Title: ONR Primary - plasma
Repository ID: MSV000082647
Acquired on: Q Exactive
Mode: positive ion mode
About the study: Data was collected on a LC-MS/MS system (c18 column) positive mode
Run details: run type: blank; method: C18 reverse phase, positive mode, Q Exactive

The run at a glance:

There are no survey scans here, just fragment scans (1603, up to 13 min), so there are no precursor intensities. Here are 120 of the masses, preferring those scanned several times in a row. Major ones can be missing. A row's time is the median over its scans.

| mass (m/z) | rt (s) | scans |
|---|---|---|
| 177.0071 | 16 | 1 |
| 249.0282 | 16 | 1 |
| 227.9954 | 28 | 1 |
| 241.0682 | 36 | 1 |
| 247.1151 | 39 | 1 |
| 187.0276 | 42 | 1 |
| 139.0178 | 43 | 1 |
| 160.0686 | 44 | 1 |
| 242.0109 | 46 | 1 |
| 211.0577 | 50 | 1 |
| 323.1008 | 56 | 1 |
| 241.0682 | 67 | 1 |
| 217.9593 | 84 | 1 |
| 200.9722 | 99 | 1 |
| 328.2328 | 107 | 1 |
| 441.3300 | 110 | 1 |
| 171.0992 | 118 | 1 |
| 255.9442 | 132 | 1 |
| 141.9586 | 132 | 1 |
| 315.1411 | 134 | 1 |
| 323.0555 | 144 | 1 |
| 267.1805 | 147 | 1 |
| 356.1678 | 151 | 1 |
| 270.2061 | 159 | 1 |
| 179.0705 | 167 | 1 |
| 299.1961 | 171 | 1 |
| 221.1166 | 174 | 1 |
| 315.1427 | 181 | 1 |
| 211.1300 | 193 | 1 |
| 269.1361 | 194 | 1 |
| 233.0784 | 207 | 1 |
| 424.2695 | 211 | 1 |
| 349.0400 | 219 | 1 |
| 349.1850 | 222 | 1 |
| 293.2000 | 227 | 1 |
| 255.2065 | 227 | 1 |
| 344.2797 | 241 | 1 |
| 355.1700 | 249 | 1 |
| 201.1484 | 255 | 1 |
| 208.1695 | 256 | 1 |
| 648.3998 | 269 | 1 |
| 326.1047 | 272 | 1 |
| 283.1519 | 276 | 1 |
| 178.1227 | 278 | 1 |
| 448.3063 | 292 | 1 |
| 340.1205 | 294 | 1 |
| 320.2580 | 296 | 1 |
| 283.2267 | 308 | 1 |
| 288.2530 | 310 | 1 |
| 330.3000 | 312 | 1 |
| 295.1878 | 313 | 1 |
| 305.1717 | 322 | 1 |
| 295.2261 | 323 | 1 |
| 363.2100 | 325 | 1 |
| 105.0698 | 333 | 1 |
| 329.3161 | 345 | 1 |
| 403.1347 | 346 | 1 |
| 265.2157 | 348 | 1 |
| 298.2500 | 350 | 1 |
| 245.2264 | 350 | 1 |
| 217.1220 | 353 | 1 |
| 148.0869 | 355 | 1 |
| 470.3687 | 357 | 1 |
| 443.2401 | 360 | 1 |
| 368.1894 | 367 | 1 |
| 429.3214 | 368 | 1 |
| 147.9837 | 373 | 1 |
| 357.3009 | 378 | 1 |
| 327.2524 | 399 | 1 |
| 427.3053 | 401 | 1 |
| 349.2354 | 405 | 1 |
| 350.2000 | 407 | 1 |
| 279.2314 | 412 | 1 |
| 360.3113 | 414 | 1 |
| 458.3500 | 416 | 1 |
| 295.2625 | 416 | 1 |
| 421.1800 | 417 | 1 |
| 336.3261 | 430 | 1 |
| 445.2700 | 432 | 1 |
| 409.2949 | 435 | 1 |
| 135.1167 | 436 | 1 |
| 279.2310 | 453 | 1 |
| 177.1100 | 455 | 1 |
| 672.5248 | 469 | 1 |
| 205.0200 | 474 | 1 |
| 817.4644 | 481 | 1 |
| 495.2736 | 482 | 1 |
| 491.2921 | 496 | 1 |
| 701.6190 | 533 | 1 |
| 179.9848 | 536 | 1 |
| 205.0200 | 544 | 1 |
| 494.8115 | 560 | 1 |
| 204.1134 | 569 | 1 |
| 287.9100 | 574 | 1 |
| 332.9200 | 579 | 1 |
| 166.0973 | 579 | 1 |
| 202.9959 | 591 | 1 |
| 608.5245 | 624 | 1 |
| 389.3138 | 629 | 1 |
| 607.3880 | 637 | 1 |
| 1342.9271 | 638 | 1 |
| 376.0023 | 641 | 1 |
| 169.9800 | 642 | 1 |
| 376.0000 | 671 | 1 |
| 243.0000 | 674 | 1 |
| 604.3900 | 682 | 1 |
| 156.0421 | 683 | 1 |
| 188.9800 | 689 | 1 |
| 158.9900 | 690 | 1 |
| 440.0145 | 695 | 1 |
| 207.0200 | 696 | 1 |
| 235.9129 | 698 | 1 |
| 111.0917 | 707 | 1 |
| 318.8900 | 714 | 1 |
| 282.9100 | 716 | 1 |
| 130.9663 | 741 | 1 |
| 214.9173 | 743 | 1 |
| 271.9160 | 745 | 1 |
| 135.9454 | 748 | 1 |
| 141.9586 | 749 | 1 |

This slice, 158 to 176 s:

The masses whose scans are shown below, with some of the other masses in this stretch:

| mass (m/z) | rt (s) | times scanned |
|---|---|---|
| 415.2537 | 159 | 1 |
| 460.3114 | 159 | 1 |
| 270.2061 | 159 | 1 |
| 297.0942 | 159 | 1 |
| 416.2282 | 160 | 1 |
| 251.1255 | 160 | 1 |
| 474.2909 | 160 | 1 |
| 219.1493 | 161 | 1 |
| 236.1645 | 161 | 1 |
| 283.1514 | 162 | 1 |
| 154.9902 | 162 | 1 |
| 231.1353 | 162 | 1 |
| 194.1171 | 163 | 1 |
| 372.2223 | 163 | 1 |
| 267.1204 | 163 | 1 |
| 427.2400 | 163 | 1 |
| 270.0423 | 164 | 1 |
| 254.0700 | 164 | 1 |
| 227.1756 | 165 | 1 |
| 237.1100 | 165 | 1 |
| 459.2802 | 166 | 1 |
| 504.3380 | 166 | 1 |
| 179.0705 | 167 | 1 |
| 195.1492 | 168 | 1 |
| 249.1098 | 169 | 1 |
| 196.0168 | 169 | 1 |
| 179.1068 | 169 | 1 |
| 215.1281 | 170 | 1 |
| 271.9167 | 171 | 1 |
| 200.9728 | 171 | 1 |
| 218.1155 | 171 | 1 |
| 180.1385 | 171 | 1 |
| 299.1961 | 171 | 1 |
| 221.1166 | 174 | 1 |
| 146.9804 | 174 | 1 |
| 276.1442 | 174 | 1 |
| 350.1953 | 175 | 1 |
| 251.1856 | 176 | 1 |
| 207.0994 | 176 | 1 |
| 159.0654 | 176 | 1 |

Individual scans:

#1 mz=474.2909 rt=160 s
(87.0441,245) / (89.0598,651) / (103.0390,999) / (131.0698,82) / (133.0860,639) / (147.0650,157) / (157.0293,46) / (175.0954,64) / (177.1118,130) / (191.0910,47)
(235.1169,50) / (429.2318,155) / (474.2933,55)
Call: Likely formula C20H40O11 ([M+NH4]+, ion C20H44NO11+). Confidence 0.98.
Assigned peaks:
474.2933: precursor
429.2318: C18H37O11+ (C2H7N lost)
235.1169: C10H19O6+
191.0910: C8H15O5+
177.1118: C8H17O4+
147.0650: C6H11O4+
133.0860: C6H13O3+
131.0698: C6H11O3+
103.0390: C4H7O3+
89.0598: C4H9O2+
87.0441: C4H7O2+
Candidates for C20H40O11 [M+NH4]+, with the chance of each:
CCOC(=O)COCCOCCOCCOCCOCCOCCOCCOCCO (in silico) (19%)
not listed (81%)

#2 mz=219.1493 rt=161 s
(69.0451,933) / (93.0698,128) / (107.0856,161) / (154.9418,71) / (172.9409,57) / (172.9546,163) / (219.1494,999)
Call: Likely formula C13H18N2O ([M+H]+, ion C13H19N2O+). Confidence 0.85.
Assigned peaks:
219.1494: precursor
107.0856: C8H11+
93.0698: C7H9+
69.0451: C3H5N2+
Candidates for C13H18N2O [M+H]+, with the chance of each:
OC12CC3CC(C1)CC(n1ccnc1)(C3)C2 (in silico) (19%)
not listed (81%)

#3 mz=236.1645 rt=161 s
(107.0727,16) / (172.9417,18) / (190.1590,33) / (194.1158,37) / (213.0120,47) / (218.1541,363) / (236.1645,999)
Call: Best ion formula, uncertain: C14H22NO2+. A better scan would help confirm this. Confidence 0.77.
Assigned peaks:
236.1645: precursor
218.1541: C14H20NO+ (H2O lost)
190.1590: C13H20N+ (CH2O2 lost)

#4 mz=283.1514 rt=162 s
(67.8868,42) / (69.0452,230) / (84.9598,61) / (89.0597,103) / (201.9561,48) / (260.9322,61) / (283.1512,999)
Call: Best ion formula, uncertain: C13H24NaO5+. Another ion of the same compound would help confirm this.

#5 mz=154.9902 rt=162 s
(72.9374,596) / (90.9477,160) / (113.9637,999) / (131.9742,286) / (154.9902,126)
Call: Reads as inorganic or metal-containing ion. Confidence 0.80.

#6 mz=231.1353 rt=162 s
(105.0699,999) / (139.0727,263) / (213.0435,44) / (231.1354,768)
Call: [M+H]+ of C11H14N6; best candidate, uncertain: 2-N-[(2-methylphenyl)methyl]-1,3,5-triazine-2,4,6-triamine, Cc1ccccc1CNc1nc(N)nc(N)n1. Confidence 0.51. Likely class: Benzene and substituted derivatives.
Candidates for C11H14N6 [M+H]+, with the chance of each:
2-N-[(2-methylphenyl)methyl]-1,3,5-triazine-2,4,6-triamine, Cc1ccccc1CNc1nc(N)nc(N)n1 (51%)
2-N-[(4-methylphenyl)methyl]-1,3,5-triazine-2,4,6-triamine, Cc1ccc(CNc2nc(N)nc(N)n2)cc1 (4%)
not listed (45%)

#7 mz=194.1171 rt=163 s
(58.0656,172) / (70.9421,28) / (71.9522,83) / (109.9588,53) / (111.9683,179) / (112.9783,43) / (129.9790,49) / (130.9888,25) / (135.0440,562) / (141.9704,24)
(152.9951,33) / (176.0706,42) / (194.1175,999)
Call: Likely formula C11H16NO2 ([M]+, ion C11H16NO2+). Confidence 0.79.
Assigned peaks:
194.1175: precursor
135.0440: C8H7O2+ (C3H9N lost)
58.0656: C3H8N+
Candidates for C11H16NO2 [M]+, with the chance of each:
(4-carboxyphenyl)methyl-trimethylazanium, C[N+](C)(C)Cc1ccc(C(=O)O)cc1 (48%)
(3-carboxyphenyl)methyl-trimethylazanium, C[N+](C)(C)Cc1cccc(C(=O)O)c1 (3%)
not listed (49%)

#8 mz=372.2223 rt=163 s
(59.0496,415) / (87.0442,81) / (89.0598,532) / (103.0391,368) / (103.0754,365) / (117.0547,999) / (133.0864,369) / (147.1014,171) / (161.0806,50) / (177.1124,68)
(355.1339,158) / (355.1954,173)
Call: Likely COC(=O)COCCOCCOCCOCCOCCOCCO (C15H30O9, [M+NH4]+). Confidence 0.71. Likely class: Carboxylic acids and derivatives.
Assigned peaks:
355.1954: C15H31O9+ (NH3 lost)
177.1124: C8H17O4+ (piece *CCOCCOCCOCCO)
161.0806: C7H13O4+
147.1014: C7H15O3+
133.0864: C6H13O3+ (piece *CCOCCOCCO)
117.0547: C5H9O3+
103.0754: C5H11O2+
103.0391: C4H7O3+
89.0598: C4H9O2+ (piece *CCOCCO)
87.0442: C4H7O2+
59.0496: C3H7O+
Candidates for C15H30O9 [M+NH4]+, with the chance of each:
COC(=O)COCCOCCOCCOCCOCCOCCO (71%)
O=C(O)CCOCCOCCOCCOCCOCCOCCO (5%)
not listed (24%)

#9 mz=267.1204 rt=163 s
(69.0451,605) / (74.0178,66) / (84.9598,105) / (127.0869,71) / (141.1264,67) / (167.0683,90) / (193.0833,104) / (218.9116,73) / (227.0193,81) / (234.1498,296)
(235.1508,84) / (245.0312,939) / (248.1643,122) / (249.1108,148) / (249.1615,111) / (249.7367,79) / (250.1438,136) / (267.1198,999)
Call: Mass differences fit H2O to 249.1108. Fragments with one fitting formula: 127.0869 C6H11N2O+, 69.0451 C3H5N2+.

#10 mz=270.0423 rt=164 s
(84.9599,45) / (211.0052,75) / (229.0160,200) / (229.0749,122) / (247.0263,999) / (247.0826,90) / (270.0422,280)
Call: Reads as metal adduct ion. Confidence 0.51.

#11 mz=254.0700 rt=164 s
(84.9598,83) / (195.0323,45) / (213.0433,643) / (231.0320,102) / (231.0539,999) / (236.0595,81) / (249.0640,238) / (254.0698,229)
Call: Reads as metal adduct ion. Confidence 0.73.

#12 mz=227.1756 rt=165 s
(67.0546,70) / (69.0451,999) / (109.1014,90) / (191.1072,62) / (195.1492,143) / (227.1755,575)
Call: Likely formula C12H22N2O2 ([M+H]+, ion C12H23N2O2+). Confidence 0.87.
Assigned peaks:
227.1755: precursor
195.1492: C11H19N2O+ (CH4O lost)
109.1014: C8H13+
69.0451: C3H5N2+
67.0546: C5H7+

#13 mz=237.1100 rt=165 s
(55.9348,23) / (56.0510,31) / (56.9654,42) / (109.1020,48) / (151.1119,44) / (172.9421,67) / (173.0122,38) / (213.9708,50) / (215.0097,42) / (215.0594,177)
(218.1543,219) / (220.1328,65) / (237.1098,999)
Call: Best ion formula, uncertain: C11H18NaO4+. Another ion of the same compound would help confirm this.

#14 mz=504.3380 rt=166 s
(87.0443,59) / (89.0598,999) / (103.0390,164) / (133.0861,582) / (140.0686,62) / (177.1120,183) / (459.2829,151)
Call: [M+NH4]+ of C22H46O11; best candidate, uncertain: CCOCCOCCOCCOCCOCCOCCOCCOCCOCCOCCO. Confidence 0.62. Likely class: Organooxygen compounds.
Assigned peaks:
177.1120: C8H17O4+
133.0861: C6H13O3+
103.0390: C4H7O3+
89.0598: C4H9O2+
87.0443: C4H7O2+
Candidates for C22H46O11 [M+NH4]+, with the chance of each:
CCOCCOCCOCCOCCOCCOCCOCCOCCOCCOCCO (62%)
OCCOCCOCCOCCOCCCCOCCOCCOCCOCCOCCO (3%)
not listed (35%)

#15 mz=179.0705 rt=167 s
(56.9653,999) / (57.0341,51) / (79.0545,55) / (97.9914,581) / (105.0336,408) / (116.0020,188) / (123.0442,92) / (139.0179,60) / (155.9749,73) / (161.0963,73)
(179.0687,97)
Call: Best ion formula, uncertain: C10H11O3+. This spectrum alone may not be enough to confirm it. Much of the strong signal is not assigned to this ion.

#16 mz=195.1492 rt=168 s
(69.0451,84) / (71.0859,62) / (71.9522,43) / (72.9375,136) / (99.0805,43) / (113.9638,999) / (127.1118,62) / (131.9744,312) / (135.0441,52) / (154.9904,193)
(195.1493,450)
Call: Best ion formula, uncertain: C11H19N2O+. Much of the strong signal is not assigned to this ion.

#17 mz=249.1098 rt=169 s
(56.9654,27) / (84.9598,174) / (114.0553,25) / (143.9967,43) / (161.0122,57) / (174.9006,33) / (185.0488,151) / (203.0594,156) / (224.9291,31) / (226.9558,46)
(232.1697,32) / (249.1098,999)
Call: Best ion formula, uncertain: C12H18NaO4+. Another ion of the same compound would help confirm this.

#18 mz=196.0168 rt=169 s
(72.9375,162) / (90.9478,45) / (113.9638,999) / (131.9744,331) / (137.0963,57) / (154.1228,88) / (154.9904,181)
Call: Reads as inorganic or metal-containing ion. Confidence 0.80.

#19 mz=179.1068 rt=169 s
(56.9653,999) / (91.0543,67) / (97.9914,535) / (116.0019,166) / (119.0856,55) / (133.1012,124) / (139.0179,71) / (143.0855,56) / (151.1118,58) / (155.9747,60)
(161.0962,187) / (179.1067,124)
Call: Composition C11H15O2+; not identified further. A better scan would help confirm this. Much of the strong signal is not assigned to this ion.

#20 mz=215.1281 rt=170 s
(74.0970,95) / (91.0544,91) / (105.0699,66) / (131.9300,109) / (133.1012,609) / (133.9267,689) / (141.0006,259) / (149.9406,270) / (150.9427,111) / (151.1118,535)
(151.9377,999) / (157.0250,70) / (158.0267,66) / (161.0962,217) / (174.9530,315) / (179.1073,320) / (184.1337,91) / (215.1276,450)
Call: Best ion formula, uncertain: C11H19O4+. Much of the strong signal is not assigned to this ion.

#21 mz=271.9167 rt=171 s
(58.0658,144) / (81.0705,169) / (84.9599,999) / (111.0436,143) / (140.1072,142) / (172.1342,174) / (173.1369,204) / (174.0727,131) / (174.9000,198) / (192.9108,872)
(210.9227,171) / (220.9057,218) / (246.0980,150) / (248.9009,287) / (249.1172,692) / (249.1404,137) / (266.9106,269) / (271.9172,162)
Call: Best ion formula, uncertain: C5HCl2N5NaOS+.

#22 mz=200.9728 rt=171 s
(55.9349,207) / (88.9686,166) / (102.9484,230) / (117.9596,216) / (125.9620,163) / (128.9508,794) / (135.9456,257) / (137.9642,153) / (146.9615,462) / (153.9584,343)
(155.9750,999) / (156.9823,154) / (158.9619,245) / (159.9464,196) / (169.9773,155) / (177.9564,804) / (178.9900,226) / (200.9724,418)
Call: Mass differences fit C2H2O to 158.9619, CO2 to 156.9823.

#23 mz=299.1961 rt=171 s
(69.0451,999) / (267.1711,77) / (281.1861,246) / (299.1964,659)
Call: Formula C15H26N2O4 ([M+H]+), rings plus double bonds: 4. No structure assigned.
Assigned peaks:
299.1964: precursor
281.1861: C15H25N2O3+ (H2O lost)
267.1711: C14H23N2O3+ (CH4O lost)
69.0451: C3H5N2+

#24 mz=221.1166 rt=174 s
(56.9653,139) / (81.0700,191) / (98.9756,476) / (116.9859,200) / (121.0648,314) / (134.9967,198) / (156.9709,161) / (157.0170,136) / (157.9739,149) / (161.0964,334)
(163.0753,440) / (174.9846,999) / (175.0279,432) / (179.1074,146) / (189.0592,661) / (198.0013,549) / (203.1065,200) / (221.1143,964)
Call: Mass differences fit H2O to 203.1065, C2H2O to 179.1074, C2H4O2 to 161.0964. Fragments with one fitting formula: 121.0648 C8H9O+, 81.0700 C6H9+.

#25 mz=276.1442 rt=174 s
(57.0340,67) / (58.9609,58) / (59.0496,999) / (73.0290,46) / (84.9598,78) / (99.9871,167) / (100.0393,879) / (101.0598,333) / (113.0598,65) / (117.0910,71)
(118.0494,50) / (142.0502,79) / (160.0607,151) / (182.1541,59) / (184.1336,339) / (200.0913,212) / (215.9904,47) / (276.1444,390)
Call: Likely formula C12H21NO6 ([M+H]+, ion C12H22NO6+). Confidence 0.71.
Assigned peaks:
276.1444: precursor
200.0913: C9H14NO4+ (C3H8O2 lost)
184.1336: C10H18NO2+ (C2H4O4 lost)
160.0607: C6H10NO4+
142.0502: C6H8NO3+
118.0494: C4H8NO3+
117.0910: C6H13O2+
113.0598: C6H9O2+
101.0598: C5H9O2+
100.0393: C4H6NO2+
73.0290: C3H5O2+
59.0496: C3H7O+
57.0340: C3H5O+

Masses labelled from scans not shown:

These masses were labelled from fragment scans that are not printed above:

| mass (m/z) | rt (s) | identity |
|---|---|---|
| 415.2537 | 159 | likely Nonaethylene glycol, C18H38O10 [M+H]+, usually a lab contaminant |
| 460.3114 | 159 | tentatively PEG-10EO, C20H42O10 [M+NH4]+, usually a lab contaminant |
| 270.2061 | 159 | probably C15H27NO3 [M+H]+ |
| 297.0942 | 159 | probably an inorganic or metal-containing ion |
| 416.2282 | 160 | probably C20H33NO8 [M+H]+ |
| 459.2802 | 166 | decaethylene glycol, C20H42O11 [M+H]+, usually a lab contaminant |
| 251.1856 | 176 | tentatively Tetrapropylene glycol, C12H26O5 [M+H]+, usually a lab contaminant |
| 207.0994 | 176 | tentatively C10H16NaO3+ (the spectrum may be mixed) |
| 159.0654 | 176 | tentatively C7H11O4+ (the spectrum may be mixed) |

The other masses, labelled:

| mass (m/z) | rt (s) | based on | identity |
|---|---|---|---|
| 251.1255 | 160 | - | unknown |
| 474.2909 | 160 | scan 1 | probably C20H40O11 [M+NH4]+ |
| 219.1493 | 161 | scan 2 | probably C13H18N2O [M+H]+ |
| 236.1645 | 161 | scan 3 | tentatively C14H22NO2+ |
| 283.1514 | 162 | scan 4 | tentatively C13H24NaO5+ |
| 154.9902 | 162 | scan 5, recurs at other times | probably an inorganic or metal-containing ion (perhaps background, or a peak's tail) |
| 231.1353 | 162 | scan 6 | tentatively 2-N-[(2-methylphenyl)methyl]-1,3,5-triazine-2,4,6-triamine, C11H14N6 [M+H]+ |
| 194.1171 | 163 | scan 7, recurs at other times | probably C11H16NO2 [M]+ (perhaps background, or a peak's tail) |
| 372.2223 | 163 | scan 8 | likely COC(=O)COCCOCCOCCOCCOCCOCCO, C15H30O9 [M+NH4]+, usually a lab contaminant |
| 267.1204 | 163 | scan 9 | unknown |
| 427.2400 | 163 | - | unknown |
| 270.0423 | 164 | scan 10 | probably a metal adduct ion |
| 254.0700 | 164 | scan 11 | probably a metal adduct ion |
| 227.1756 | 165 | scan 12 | probably C12H22N2O2 [M+H]+ |
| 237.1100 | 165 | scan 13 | tentatively C11H18NaO4+ |
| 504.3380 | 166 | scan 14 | tentatively CCOCCOCCOCCOCCOCCOCCOCCOCCOCCOCCO, C22H46O11 [M+NH4]+, usually a lab contaminant |
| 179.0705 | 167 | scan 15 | tentatively C10H11O3+ (the spectrum may be mixed) |
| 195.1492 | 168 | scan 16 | tentatively C11H19N2O+ (the spectrum may be mixed) |
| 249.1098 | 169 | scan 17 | tentatively C12H18NaO4+ |
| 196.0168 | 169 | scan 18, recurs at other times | probably an inorganic or metal-containing ion (perhaps background, or a peak's tail) |
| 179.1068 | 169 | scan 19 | probably C11H15O2+ (the spectrum may be mixed) |
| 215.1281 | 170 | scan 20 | tentatively C11H19O4+ (the spectrum may be mixed) |
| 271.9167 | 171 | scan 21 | tentatively C5HCl2N5NaOS+ |
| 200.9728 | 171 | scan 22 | unknown |
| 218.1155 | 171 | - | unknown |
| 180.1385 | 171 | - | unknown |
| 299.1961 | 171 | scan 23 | probably C15H26N2O4 [M+H]+ |
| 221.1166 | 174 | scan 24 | unknown |
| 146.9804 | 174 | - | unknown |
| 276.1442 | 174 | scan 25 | probably C12H21NO6 [M+H]+ |
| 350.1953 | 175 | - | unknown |